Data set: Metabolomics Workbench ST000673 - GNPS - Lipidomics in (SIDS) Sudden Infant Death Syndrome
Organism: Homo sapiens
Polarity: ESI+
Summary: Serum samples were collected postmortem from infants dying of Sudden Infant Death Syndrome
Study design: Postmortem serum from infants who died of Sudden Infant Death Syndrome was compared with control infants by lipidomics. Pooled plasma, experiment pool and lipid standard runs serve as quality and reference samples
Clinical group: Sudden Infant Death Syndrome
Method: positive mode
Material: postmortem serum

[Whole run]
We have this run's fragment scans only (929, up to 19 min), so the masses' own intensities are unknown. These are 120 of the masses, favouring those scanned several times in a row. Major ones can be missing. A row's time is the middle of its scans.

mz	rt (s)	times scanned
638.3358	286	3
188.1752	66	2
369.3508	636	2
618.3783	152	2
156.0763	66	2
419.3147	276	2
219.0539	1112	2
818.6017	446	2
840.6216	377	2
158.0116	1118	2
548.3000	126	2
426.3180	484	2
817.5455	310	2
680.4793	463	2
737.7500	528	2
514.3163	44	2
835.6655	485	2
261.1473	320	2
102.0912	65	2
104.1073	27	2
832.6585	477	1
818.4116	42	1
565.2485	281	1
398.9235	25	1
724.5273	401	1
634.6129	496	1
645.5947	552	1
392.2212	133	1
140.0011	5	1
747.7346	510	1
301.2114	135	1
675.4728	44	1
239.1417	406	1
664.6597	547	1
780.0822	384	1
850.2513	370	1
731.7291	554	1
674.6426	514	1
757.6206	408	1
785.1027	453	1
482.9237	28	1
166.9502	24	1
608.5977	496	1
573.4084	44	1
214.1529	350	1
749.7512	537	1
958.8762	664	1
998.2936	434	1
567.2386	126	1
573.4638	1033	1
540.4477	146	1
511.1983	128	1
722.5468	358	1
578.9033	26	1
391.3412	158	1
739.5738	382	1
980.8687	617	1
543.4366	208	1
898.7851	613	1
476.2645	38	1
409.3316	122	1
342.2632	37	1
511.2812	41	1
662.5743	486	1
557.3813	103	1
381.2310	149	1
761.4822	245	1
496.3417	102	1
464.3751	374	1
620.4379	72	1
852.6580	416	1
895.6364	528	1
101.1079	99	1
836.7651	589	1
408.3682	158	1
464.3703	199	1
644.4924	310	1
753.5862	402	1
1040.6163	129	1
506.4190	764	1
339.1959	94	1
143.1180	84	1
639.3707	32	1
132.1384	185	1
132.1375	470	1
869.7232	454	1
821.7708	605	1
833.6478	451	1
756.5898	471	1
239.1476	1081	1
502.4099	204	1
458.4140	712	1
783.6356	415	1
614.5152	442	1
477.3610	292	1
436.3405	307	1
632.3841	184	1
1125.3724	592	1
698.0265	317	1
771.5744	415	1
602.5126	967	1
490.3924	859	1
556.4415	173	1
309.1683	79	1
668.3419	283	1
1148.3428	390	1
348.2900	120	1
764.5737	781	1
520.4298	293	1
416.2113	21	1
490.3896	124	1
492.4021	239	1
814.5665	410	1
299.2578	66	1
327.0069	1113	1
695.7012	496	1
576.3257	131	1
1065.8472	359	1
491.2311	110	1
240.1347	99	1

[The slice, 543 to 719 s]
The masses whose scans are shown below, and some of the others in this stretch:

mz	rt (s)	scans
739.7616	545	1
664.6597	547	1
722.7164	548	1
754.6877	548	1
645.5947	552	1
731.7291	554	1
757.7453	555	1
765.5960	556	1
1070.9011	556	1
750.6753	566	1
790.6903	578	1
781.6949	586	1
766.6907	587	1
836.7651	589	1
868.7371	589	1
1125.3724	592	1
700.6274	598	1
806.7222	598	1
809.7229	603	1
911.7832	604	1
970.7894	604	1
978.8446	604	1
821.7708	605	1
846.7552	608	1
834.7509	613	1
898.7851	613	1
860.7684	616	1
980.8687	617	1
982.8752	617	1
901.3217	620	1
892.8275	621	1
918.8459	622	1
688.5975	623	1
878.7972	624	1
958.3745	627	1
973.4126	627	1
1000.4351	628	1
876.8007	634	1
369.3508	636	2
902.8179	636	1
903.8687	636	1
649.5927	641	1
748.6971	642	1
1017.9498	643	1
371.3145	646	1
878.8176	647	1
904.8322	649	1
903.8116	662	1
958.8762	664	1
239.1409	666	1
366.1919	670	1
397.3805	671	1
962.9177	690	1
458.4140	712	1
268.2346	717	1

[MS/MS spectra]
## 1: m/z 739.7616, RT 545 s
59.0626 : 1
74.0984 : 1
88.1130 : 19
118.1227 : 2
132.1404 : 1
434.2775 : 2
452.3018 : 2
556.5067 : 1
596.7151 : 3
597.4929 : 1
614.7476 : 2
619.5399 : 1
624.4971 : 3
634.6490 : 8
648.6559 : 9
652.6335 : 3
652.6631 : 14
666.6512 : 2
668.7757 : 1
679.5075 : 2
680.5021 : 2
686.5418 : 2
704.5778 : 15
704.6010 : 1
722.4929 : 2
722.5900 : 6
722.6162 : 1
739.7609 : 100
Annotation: Small ions: 118.1227 C6H16NO+, 88.1130 C5H14N+.

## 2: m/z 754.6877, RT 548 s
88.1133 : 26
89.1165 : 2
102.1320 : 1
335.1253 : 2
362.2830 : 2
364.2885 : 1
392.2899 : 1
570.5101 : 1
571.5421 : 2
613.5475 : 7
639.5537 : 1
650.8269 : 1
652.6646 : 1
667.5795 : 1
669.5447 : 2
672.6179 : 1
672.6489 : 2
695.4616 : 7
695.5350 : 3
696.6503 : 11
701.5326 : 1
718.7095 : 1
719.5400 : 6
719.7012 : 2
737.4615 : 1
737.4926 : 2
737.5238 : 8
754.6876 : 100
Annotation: Ion formula C46H92NO6+; adduct and structure open. A better scan would help confirm this.

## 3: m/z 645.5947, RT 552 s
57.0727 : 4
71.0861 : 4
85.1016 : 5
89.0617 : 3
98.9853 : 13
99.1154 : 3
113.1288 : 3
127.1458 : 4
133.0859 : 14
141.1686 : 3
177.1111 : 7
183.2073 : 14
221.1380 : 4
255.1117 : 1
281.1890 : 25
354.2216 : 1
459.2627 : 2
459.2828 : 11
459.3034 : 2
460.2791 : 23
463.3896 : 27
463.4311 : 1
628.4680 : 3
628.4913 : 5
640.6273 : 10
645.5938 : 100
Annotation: C39H82O4P+; most likely C39H81O4P as [M+H]+. No structure assigned.

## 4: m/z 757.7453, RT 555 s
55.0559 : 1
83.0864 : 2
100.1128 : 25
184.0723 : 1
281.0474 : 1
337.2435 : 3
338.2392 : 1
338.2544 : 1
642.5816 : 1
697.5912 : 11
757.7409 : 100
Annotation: Small ions: 100.1128 C6H14N+, 83.0864 C6H11+.

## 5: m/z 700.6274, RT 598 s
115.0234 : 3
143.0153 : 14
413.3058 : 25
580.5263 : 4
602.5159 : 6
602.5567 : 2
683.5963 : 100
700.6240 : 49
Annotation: Formula candidates: C45H82NO4+ 0.11.

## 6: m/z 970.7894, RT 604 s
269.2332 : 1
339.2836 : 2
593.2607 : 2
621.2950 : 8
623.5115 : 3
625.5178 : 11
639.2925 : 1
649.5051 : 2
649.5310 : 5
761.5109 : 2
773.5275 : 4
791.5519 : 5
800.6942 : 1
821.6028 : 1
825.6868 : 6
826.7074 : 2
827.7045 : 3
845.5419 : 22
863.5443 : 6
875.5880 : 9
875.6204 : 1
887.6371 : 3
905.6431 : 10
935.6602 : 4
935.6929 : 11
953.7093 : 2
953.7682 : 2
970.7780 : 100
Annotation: Best ion formula, uncertain: C63H104NO6+.

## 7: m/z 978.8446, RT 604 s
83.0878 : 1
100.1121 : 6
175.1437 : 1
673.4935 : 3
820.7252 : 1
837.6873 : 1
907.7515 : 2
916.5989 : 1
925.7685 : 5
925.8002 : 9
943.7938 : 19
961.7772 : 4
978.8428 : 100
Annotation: Best ion formula, uncertain: C63H112NO6+.

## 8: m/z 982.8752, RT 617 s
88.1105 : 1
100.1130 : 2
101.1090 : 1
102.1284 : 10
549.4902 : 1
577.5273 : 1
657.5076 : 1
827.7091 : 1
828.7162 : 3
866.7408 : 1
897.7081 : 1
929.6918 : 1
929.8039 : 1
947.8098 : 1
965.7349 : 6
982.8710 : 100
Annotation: Small ions: 102.1284 C6H16N+, 100.1130 C6H14N+.

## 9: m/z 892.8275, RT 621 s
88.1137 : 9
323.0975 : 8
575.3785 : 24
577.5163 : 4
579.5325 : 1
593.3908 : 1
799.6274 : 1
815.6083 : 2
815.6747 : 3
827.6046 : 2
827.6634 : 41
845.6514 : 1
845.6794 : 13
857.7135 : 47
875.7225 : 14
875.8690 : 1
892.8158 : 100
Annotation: Best ion formula, uncertain: C56H110NO6+. A better scan would help confirm this.

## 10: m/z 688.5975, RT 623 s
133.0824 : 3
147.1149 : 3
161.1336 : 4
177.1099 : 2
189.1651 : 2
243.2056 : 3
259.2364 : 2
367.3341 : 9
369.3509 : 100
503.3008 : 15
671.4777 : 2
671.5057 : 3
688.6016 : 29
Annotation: Tentatively the lipid CE 20:5 (C47H74O2, [M+NH4]+). A better scan would help confirm this. Confidence 0.69.
Fragment ions:
- 367.3341: C27H43+
- 369.3509: C27H45+
- 688.6016: precursor

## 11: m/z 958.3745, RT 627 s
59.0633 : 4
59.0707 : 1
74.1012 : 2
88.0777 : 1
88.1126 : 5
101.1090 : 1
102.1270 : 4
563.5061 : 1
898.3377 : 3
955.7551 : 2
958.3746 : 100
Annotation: Small ions: 102.1270 C6H16N+, 88.1126 C5H14N+.

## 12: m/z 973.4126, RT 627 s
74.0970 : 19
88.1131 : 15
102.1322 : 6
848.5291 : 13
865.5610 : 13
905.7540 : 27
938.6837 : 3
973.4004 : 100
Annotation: Small ions: 88.1131 C5H14N+, 74.0970 C4H12N+.

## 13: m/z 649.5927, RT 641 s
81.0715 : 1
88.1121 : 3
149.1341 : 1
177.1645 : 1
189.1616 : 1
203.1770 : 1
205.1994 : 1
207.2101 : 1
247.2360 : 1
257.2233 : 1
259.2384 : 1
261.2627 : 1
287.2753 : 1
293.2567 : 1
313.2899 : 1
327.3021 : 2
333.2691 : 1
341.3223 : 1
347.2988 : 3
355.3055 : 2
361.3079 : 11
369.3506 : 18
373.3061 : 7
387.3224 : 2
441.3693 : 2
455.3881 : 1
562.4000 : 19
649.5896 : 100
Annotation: Ion formula C45H77O2+; adduct and structure open. A better scan would help confirm this.

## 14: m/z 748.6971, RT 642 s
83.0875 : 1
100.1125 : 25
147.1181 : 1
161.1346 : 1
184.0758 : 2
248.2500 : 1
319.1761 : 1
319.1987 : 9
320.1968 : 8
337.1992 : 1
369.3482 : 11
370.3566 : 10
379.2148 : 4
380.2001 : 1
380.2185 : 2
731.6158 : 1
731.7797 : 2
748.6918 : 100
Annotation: Best ion formula, uncertain: C51H90NO2+.

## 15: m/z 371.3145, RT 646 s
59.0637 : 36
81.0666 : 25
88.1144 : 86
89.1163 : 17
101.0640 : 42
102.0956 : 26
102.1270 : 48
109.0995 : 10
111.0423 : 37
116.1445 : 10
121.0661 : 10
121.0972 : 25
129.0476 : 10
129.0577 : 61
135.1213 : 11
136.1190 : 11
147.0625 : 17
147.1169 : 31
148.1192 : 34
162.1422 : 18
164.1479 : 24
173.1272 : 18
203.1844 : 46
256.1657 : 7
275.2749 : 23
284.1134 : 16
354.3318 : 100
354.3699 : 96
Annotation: Small ions: 147.1169 C11H15+, 121.0972 C4H13N2O2+, 102.1270 C6H16N+.

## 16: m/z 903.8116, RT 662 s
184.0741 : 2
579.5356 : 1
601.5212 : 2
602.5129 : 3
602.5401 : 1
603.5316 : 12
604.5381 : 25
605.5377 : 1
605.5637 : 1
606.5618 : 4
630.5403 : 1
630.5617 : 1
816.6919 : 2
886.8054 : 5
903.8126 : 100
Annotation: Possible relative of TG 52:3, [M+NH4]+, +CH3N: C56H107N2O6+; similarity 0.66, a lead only.

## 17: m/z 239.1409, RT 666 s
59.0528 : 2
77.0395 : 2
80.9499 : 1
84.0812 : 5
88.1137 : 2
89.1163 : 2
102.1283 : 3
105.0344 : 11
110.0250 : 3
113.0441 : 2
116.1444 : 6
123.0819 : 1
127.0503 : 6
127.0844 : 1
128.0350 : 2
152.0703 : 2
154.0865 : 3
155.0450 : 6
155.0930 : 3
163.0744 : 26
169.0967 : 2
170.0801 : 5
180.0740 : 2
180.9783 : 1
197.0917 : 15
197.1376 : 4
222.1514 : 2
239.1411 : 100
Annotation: Small ions: 155.0450 C6H7N2O3+, 128.0350 C5H6NO3+, 102.1283 C6H16N+, 84.0812 C5H10N+, 77.0395 C6H5+. Often a marker: 84.0812 (lysine or pipecolate immonium); isomers are possible.

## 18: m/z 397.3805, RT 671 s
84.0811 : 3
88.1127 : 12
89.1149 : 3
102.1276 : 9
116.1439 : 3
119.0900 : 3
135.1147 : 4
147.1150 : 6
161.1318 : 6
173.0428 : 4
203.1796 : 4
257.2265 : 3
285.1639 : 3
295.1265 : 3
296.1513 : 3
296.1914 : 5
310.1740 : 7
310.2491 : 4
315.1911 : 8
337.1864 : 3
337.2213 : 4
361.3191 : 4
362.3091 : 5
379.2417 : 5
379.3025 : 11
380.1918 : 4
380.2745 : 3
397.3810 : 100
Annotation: Small ions: 161.1318 C12H17+, 116.1439 C7H18N+, 102.1276 C6H16N+, 88.1127 C5H14N+, 84.0811 C5H10N+. Often a marker: 84.0811 (lysine or pipecolate immonium); isomers are possible.

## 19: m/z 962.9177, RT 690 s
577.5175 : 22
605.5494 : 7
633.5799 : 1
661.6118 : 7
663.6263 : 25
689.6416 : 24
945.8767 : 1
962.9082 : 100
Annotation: Best ion formula, uncertain: C61H120NO6+.
Fragment ions:
- 577.5175: C37H69O4+
- 605.5494: C39H73O4+
- 661.6118: C43H81O4+
- 663.6263: C43H83O4+
- 689.6416: C45H85O4+
- 962.9082: precursor

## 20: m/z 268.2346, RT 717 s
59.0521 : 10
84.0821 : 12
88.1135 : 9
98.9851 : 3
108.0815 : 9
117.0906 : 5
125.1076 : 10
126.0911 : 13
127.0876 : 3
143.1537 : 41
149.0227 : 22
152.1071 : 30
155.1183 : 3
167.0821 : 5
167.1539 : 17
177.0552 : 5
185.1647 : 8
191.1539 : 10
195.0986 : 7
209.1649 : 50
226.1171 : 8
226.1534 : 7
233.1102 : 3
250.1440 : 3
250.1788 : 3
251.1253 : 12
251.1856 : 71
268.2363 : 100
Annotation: Small ions: 143.1537 C8H19N2+.

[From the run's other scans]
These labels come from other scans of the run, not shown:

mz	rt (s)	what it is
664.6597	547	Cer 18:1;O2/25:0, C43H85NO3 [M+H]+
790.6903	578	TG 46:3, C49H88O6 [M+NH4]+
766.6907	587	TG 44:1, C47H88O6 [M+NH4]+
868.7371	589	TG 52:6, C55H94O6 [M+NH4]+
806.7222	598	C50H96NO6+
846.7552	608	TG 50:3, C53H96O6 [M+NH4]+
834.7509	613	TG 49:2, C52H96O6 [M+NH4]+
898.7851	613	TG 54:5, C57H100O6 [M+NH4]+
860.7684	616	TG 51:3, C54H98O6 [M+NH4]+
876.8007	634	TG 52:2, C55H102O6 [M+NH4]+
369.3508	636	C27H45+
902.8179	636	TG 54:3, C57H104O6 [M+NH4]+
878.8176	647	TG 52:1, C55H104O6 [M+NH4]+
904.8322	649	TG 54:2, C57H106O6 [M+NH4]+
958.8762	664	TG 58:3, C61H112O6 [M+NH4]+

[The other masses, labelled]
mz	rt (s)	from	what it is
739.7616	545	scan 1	not assigned
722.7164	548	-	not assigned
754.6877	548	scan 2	probably C46H92NO6+
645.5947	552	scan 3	probably C39H81O4P [M+H]+
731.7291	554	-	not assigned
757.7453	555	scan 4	not assigned
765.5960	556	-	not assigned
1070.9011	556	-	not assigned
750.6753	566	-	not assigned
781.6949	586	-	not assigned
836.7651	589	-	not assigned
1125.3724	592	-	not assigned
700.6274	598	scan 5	not assigned
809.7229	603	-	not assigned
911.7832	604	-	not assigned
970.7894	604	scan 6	tentatively C63H104NO6+
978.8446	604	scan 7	tentatively C63H112NO6+
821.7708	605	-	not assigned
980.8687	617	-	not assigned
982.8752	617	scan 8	not assigned
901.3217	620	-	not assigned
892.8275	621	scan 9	tentatively C56H110NO6+
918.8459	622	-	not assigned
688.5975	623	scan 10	tentatively CE 20:5, C47H74O2 [M+NH4]+
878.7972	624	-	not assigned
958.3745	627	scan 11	not assigned
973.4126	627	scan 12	not assigned
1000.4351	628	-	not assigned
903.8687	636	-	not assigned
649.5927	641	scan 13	probably C45H77O2+
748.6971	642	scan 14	tentatively C51H90NO2+
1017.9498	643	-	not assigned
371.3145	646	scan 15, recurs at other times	not assigned (perhaps background, or a peak's tail)
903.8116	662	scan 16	not assigned
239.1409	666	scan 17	not assigned
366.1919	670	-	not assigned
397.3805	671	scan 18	not assigned
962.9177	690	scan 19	tentatively C61H120NO6+
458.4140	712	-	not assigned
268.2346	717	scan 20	not assigned